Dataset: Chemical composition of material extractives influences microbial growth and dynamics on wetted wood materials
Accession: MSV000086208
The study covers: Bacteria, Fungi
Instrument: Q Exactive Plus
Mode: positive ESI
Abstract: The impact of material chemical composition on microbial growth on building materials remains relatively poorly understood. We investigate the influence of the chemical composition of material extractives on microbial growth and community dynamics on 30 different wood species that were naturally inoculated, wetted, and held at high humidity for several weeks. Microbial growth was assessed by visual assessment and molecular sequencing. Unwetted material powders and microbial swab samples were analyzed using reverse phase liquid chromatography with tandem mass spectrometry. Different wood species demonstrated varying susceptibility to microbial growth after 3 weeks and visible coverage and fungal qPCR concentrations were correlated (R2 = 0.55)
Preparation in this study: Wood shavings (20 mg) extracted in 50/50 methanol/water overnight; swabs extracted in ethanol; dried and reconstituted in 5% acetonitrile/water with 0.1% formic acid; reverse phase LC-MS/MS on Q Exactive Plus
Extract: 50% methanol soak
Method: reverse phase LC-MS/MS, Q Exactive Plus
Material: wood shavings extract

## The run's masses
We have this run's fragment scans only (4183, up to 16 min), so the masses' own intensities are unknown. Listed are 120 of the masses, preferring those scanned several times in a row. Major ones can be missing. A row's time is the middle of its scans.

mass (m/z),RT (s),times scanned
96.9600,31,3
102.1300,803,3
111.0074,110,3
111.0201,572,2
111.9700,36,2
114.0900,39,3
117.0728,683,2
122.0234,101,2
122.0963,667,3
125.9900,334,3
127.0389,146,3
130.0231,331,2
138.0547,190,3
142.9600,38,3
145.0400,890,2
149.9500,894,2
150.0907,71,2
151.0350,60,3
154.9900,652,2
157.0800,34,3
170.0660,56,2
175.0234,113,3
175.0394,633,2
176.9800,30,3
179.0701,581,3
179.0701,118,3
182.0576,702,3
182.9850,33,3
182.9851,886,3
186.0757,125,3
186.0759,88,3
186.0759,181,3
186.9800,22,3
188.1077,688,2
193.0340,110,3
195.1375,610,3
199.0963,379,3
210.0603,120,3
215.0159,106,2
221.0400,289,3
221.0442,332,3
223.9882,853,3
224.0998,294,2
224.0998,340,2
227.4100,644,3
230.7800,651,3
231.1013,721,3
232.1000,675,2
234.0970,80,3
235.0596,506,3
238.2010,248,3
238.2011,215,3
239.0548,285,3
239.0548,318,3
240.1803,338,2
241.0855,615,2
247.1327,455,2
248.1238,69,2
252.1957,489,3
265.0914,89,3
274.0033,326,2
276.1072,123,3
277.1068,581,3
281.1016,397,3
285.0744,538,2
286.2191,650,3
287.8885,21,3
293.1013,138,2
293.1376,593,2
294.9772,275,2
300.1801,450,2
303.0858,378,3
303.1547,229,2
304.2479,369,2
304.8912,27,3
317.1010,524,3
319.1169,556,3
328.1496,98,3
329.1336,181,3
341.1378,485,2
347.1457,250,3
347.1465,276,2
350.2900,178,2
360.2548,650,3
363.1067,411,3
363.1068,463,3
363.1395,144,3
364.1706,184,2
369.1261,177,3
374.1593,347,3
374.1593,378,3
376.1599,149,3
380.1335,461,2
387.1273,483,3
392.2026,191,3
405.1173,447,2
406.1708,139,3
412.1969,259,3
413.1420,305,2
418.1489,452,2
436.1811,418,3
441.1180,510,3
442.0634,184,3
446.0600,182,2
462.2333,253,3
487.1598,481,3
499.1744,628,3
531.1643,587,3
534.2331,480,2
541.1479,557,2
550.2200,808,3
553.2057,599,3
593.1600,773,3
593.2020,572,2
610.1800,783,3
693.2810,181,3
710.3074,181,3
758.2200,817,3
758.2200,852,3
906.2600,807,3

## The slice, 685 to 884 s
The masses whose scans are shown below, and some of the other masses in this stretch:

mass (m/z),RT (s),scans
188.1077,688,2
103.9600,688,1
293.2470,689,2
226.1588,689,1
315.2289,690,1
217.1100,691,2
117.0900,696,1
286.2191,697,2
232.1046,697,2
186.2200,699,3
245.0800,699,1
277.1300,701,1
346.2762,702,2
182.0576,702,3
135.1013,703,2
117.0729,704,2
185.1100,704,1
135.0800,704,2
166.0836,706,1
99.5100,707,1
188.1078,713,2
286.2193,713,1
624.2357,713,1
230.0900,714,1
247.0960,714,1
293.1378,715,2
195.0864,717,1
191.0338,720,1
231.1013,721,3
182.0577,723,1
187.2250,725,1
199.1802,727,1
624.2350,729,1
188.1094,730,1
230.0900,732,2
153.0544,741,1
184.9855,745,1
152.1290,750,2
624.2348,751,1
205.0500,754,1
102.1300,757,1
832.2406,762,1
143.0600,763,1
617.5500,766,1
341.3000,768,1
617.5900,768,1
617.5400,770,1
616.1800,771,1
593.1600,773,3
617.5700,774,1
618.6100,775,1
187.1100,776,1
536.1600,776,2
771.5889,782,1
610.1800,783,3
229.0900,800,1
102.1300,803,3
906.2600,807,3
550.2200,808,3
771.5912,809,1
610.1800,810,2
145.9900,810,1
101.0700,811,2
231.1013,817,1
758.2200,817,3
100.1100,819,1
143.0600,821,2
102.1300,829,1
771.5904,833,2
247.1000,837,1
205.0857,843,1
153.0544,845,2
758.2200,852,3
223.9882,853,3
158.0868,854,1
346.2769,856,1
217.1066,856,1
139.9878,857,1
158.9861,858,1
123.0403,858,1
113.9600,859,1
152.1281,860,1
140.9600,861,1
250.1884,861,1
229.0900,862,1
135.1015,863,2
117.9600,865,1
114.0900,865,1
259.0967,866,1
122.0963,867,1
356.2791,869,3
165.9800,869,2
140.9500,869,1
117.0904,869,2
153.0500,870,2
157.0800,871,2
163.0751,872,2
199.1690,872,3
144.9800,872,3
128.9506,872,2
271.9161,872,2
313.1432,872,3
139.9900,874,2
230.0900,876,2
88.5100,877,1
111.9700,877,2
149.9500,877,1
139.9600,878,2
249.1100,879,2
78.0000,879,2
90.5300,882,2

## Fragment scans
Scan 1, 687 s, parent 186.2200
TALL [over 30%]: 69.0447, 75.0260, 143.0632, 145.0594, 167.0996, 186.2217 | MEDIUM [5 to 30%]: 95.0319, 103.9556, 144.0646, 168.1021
Ion formula probably C12H28N+. Possibly formed in the source. Much of the strong signal is not assigned to this ion.

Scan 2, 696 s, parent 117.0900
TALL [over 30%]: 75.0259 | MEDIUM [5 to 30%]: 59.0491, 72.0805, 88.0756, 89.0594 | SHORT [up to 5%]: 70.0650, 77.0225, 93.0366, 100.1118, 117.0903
Ion formula probably C6H13O2+. Another ion of the same compound would help confirm this. Much of the strong signal is not assigned to this ion.

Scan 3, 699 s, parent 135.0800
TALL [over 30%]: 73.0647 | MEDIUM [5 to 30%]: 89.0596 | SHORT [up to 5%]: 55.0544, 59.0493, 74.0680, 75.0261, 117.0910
Composition C9H11O+; not identified further.

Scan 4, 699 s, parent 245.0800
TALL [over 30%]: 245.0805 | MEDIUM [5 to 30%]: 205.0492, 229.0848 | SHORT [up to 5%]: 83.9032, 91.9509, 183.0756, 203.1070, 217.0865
Ion formula probably C14H13O4+. Estimated probability 0.61.
Peaks: 205.0492 C11H9O4+ | 217.0865 C13H13O3+ | 245.0805 precursor

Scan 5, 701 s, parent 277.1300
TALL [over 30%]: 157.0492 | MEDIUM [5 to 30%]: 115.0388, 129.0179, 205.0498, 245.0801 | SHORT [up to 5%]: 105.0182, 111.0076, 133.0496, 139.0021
Ranked ion formulas (unconfirmed): C13H17N4O3+ 0.84. Top candidate: [M+H]+ of C13H16N4O3. Assuming C13H17N4O3+: fragments: 157.0492 C8H5N4+, 115.0388 C5H7O3+.

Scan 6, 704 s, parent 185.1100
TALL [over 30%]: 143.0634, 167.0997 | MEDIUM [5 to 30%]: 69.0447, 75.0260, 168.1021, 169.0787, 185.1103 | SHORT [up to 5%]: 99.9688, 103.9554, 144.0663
Mass differences fit H2O to 167.0997, C3H6 to 143.0634. Low-mass fragments fit 69.0447 C3H5N2+.

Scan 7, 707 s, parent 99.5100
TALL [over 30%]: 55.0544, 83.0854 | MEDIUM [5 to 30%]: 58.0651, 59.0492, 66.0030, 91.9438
No annotation.

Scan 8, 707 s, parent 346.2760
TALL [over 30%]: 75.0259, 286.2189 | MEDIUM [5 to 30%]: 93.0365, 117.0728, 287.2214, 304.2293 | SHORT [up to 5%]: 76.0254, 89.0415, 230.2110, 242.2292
Mass differences fit C3H6 to 304.2293. Ranked ion formulas (unconfirmed): C19H40NO2S+ 0.20.

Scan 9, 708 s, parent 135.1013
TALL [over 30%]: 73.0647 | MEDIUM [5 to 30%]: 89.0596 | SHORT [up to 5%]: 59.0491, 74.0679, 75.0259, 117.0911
Likely 2-(2-Ethoxyethoxy)ethanol, CCOCCOCCO (C6H14O3, [M+H]+). Estimated probability 0.80.
Possible structures for C6H14O3 [M+H]+ (probability): 2-(2-Ethoxyethoxy)ethanol, CCOCCOCCO, p=0.80 | not listed, p=0.20
Peaks: 73.0647 C4H9O+ | 89.0596 C4H9O2+

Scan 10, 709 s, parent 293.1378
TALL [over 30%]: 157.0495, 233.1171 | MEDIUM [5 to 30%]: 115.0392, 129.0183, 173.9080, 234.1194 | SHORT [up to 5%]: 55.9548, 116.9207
Likely formula C16H20O5 ([M+H]+, ion C16H21O5+). Estimated probability 0.71.
Peaks: 115.0392 C5H7O3+ | 129.0183 C5H5O4+ | 157.0495 C7H9O4+ | 233.1171 C14H17O3+

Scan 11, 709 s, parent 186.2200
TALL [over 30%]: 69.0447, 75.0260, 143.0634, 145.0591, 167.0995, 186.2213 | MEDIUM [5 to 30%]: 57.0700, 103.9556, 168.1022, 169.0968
Low-mass fragments fit 57.0700 C4H9+.

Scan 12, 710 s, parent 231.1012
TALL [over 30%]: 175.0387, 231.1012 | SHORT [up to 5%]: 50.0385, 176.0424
Likely formula C14H14O3 ([M+H]+, ion C14H15O3+). Estimated probability 0.77.
Possible structures for C14H14O3 [M+H]+ (probability): Demethylsuberosin, CC(C)=CCc1cc2ccc(=O)oc2cc1O, p=0.14 | not listed, p=0.86
Peaks: 175.0387 C10H7O3+ | 231.1012 precursor

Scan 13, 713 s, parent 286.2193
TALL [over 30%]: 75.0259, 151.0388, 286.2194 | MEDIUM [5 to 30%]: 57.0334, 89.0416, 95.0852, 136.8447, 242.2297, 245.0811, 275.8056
Ion formula probably C12H32NO6+. Another ion of the same compound would help confirm this.

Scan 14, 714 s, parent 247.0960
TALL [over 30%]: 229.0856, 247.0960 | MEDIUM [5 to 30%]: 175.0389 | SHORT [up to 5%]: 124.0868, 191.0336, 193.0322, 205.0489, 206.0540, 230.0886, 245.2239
[M+H]+ of C14H14O4; probably Marmesin, CC(C)(O)C1Cc2cc3ccc(=O)oc3cc2O1 or a near isomer. Estimated probability 0.71. Likely class: Coumarins and derivatives.
Possible structures for C14H14O4 [M+H]+ (probability): Marmesin, CC(C)(O)C1Cc2cc3ccc(=O)oc3cc2O1, p=0.38 | Aegelinol, CC1(C)Oc2cc3oc(=O)ccc3cc2CC1O, p=0.07 | CC1(C)Oc2ccc3oc(=O)ccc3c2CC1O, p=0.03 | not listed, p=0.52
Peaks: 175.0389 C10H7O3+ | 191.0336 C10H7O4+ | 205.0489 C11H9O4+ | 229.0856 C14H13O3+ | 247.0960 precursor

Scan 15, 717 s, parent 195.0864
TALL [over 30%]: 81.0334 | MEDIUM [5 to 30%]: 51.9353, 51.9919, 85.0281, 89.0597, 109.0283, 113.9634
Tentatively Quebrachitol, COC1C(O)C(O)C(O)C(O)C1O or a related isomer (C7H14O6, [M+H]+). Estimated probability 0.66. Likely class: Organooxygen compounds.
Peaks: 81.0334 C5H5O+ | 85.0281 C4H5O2+ | 89.0597 C4H9O2+ | 109.0283 C6H5O2+

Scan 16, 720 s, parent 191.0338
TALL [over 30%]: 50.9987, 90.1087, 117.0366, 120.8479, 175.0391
Likely formula C10H6O4 ([M+H]+, ion C10H7O4+). Much of the strong signal is not assigned to this ion.

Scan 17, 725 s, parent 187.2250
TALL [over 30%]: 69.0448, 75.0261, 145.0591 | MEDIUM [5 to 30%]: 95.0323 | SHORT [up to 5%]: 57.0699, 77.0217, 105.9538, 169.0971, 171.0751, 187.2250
Unknown.

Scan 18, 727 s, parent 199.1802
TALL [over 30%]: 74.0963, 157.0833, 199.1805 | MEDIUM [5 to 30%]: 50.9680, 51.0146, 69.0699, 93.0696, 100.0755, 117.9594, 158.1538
Likely formula C11H22N2O ([M+H]+, ion C11H23N2O+). Estimated probability 0.97.
Peaks: 69.0699 C5H9+ | 74.0963 C4H12N+ | 93.0696 C7H9+ | 100.0755 C5H10NO+ | 158.1538 C9H20NO+ | 199.1805 precursor

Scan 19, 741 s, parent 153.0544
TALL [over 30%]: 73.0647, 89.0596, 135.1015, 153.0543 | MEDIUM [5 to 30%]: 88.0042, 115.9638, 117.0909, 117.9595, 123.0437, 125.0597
Composition C8H9O3+; not identified further.

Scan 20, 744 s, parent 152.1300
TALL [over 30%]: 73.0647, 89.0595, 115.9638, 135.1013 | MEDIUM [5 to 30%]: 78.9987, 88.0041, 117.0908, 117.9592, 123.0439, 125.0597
Unassigned.

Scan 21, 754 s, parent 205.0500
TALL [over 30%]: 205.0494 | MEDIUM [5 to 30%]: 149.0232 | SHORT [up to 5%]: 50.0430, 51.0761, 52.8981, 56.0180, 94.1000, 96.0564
Ion formula probably C11H9O4+. Estimated probability 0.73.
Peaks: 149.0232 C8H5O3+ | 205.0494 precursor

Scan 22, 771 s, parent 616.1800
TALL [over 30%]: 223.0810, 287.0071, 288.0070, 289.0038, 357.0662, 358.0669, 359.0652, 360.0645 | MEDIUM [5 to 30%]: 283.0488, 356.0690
Ranked ion formulas (unconfirmed): C33H30NO11+ 0.11.

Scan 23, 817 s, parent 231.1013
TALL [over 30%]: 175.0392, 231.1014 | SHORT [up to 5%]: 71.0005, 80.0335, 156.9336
Likely formula C14H14O3 ([M+H]+, ion C14H15O3+). Estimated probability 0.82.
Possible structures for C14H14O3 [M+H]+ (probability): Demethylsuberosin, CC(C)=CCc1cc2ccc(=O)oc2cc1O, p=0.34 | 3,3-dimethyl-1,2-dihydropyrano[3,2-f]chromen-8-one, CC1(C)CCc2c(ccc3oc(=O)ccc23)O1, p=0.04 | not listed, p=0.62
Peaks: 175.0392 C10H7O3+ | 231.1014 precursor

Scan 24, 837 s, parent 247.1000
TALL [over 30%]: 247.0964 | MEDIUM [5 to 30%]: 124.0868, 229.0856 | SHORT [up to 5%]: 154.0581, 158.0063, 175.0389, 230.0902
Likely metal adduct ion. Estimated probability 0.51.

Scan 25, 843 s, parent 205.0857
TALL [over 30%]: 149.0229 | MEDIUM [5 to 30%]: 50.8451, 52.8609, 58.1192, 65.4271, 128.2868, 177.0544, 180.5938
Ion formula probably C12H13O3+. Another ion of the same compound would help confirm this. Estimated probability 0.85.
Peaks: 149.0229 C8H5O3+ | 177.0544 C10H9O3+

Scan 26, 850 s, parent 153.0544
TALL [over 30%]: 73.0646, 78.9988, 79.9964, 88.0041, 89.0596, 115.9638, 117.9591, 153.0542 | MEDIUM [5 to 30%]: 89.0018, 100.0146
Ion formula probably C8H9O3+. Much of the strong signal is not assigned to this ion.

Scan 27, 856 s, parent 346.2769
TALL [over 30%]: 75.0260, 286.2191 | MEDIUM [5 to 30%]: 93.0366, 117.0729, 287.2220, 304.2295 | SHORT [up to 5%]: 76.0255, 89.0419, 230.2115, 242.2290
Mass differences fit C3H6 to 304.2295. Ranked ion formulas (unconfirmed): C19H40NO2S+ 0.27.

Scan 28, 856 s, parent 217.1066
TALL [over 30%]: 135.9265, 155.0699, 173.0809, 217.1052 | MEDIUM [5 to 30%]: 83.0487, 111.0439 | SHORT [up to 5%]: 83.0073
[M+H]+ of C10H16O5; best candidate, uncertain: Lactone G (AA-DEG), O=C1CCCCC(=O)OCCOCCO1. This scan alone may not settle the call. Estimated probability 0.55.
Possible structures for C10H16O5 [M+H]+ (probability): Lactone G (AA-DEG), O=C1CCCCC(=O)OCCOCCO1, p=0.55 | not listed, p=0.45
Peaks: 83.0487 C5H7O+ | 111.0439 C6H7O2+ | 155.0699 C8H11O3+ | 173.0809 C8H13O4+ | 217.1052 precursor

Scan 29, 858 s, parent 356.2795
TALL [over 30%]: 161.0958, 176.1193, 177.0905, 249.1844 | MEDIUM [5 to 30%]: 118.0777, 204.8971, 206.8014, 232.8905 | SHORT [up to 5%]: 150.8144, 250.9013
Ion formula probably C20H38NO4+. Estimated probability 0.78.
Peaks: 161.0958 C11H13O+ | 177.0905 C11H13O2+

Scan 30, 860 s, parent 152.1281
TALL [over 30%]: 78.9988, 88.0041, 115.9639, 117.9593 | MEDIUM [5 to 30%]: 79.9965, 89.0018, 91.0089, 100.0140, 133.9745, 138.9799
Composition C6H18NO3+; not identified further. Much of the strong signal is not assigned to this ion.

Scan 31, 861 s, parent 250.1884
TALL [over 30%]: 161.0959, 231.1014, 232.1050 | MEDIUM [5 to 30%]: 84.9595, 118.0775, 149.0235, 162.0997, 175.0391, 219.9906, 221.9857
Ion formula probably C16H25O2+. What was isolated is the M+1 isotope of that ion.

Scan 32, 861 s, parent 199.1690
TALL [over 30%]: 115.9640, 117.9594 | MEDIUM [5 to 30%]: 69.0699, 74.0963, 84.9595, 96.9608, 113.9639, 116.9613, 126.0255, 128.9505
Ion formula probably C12H23O2+. Much of the strong signal is not assigned to this ion.

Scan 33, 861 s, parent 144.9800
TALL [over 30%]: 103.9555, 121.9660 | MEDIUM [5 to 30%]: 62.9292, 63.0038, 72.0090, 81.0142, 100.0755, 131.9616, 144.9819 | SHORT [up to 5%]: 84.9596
Likely inorganic or metal-containing ion. Estimated probability 0.80.

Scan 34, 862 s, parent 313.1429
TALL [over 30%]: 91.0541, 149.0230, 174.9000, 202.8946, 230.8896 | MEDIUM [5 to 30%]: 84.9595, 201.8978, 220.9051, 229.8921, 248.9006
Benzyl butyl phthalate, CCCCOC(=O)c1ccccc1C(=O)OCc1ccccc1 or a close isomer (C19H20O4, [M+H]+). Much of the strong signal is not assigned to this ion.

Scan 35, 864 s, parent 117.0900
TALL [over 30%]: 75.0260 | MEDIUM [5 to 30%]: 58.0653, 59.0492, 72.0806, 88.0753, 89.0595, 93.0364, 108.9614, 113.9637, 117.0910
Ion formula probably C6H13O2+. Much of the strong signal is not assigned to this ion.

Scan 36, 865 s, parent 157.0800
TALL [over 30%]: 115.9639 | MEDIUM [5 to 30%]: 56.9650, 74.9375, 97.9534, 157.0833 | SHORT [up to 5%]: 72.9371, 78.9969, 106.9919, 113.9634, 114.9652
Likely inorganic or metal-containing ion. Estimated probability 0.80.

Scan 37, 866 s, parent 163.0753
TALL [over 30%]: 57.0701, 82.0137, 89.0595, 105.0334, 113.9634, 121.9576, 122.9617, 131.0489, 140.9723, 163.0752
Composition C10H11O2+; not identified further. This scan alone may not settle the call.

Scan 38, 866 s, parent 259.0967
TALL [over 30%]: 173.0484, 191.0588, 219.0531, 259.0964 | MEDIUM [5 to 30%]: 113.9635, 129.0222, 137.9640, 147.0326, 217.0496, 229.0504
Likely metal adduct ion. Estimated probability 0.64.

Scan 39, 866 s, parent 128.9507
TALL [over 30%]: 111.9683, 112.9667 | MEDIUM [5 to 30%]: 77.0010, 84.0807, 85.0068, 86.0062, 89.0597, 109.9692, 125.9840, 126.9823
Not annotated.

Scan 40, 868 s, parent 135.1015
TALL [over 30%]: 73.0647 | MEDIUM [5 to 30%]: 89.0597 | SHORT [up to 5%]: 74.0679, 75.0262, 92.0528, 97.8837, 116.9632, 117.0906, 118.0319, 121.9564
Likely formula C6H14O3 ([M+H]+, ion C6H15O3+). Estimated probability 0.85. Likely class: Organooxygen compounds.
Possible structures for C6H14O3 [M+H]+ (probability): 2-(2-Ethoxyethoxy)ethanol, CCOCCOCCO, p=0.22 | not listed, p=0.78
Peaks: 73.0647 C4H9O+ | 89.0597 C4H9O2+

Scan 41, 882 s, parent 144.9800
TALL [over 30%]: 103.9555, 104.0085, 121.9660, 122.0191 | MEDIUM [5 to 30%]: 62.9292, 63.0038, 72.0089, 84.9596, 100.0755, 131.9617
Likely inorganic or metal-containing ion. This scan alone may not settle the call. Estimated probability 0.69.

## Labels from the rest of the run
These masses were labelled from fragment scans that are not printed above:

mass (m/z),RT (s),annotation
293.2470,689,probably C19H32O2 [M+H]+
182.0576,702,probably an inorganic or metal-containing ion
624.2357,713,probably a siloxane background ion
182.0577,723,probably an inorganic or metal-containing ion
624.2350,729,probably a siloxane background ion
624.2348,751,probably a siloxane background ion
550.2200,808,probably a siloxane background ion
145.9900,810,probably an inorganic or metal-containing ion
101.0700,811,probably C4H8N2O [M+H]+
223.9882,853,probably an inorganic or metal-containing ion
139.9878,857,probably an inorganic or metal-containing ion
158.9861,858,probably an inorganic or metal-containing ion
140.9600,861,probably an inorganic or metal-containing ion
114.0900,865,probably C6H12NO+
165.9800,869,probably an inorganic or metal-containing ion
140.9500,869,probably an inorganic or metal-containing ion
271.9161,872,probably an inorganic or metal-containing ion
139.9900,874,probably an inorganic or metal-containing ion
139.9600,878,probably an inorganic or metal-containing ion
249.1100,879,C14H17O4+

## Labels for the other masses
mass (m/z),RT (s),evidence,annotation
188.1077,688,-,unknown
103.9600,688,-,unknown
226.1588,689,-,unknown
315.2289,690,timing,probably [M+Na]+ of the molecule that gives 293.2470 (C19H32O2)
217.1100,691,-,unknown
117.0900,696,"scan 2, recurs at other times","tentatively C6H13O2+ (the spectrum may be mixed) (perhaps background, or a peak's tail)"
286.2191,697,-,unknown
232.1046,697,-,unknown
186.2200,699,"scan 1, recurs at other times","tentatively C12H28N+ (the spectrum may be mixed) (perhaps background, or a peak's tail)"
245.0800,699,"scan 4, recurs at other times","tentatively C14H13O4+ (perhaps background, or a peak's tail)"
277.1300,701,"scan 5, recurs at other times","unknown (perhaps background, or a peak's tail)"
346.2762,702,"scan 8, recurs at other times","unknown (perhaps background, or a peak's tail)"
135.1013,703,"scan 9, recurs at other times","likely 2-(2-Ethoxyethoxy)ethanol, C6H14O3 [M+H]+, usually a lab contaminant (perhaps background, or a peak's tail)"
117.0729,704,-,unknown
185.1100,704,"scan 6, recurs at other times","unknown (perhaps background, or a peak's tail)"
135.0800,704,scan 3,probably C9H11O+
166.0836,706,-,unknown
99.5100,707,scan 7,unknown
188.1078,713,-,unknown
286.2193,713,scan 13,tentatively C12H32NO6+
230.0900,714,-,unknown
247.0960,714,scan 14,"likely Marmesin or an isomer, C14H14O4 [M+H]+"
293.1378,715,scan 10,probably C16H20O5 [M+H]+
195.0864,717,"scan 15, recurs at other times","tentatively Quebrachitol or an isomer, C7H14O6 [M+H]+ (perhaps background, or a peak's tail)"
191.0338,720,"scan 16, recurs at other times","probably C10H6O4 [M+H]+ (the spectrum may be mixed) (perhaps background, or a peak's tail)"
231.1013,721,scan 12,probably C14H14O3 [M+H]+
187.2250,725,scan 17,unknown
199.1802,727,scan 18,probably C11H22N2O [M+H]+
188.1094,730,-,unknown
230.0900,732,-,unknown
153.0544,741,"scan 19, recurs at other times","probably C8H9O3+ (perhaps background, or a peak's tail)"
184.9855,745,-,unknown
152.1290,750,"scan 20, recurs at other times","unknown (perhaps background, or a peak's tail)"
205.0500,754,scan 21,tentatively C11H9O4+
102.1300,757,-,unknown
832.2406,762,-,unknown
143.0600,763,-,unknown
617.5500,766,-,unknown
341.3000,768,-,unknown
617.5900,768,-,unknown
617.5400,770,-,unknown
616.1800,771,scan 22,unknown
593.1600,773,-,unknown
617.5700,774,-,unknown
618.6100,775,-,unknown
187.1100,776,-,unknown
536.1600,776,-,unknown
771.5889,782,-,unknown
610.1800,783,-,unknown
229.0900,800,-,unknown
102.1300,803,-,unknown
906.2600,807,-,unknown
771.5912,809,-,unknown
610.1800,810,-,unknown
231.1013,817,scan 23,probably C14H14O3 [M+H]+
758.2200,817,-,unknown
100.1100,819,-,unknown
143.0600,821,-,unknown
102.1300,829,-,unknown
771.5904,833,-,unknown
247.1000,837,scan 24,probably a metal adduct ion
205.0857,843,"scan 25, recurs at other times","tentatively C12H13O3+ (perhaps background, or a peak's tail)"
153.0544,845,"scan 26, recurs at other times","tentatively C8H9O3+ (the spectrum may be mixed) (perhaps background, or a peak's tail)"
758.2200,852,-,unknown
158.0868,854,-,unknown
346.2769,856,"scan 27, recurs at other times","unknown (perhaps background, or a peak's tail)"
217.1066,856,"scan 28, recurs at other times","tentatively Lactone G (AA-DEG), C10H16O5 [M+H]+, usually a lab contaminant (perhaps background, or a peak's tail)"
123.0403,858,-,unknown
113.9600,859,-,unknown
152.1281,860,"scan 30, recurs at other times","probably C6H18NO3+ (the spectrum may be mixed) (perhaps background, or a peak's tail)"
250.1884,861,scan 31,perhaps an isotope peak of C16H25O2+
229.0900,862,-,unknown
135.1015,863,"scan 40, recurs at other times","probably C6H14O3 [M+H]+ (perhaps background, or a peak's tail)"
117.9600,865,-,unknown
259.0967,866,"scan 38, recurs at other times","probably a metal adduct ion (perhaps background, or a peak's tail)"
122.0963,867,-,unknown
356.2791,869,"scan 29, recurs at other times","tentatively C20H38NO4+ (perhaps background, or a peak's tail)"
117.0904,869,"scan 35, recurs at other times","tentatively C6H13O2+ (the spectrum may be mixed) (perhaps background, or a peak's tail)"
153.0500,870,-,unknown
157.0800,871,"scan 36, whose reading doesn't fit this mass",unknown
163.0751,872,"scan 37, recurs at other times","probably C10H11O2+ (perhaps background, or a peak's tail)"
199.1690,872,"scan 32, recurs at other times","tentatively C12H23O2+ (the spectrum may be mixed) (perhaps background, or a peak's tail)"
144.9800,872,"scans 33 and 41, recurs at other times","probably an inorganic or metal-containing ion (perhaps background, or a peak's tail)"
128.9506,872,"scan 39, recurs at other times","unknown (perhaps background, or a peak's tail)"
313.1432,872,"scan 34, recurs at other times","likely Benzyl butyl phthalate or an isomer, C19H20O4 [M+H]+ (the spectrum may be mixed), usually a lab contaminant (perhaps background, or a peak's tail)"
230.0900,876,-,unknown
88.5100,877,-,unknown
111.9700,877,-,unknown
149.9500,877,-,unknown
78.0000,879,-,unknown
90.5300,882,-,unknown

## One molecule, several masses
- At 689 s, 2 masses probably come from one molecule, C19H32O2: 293.2470 [M+H]+ and 315.2289 [M+Na]+.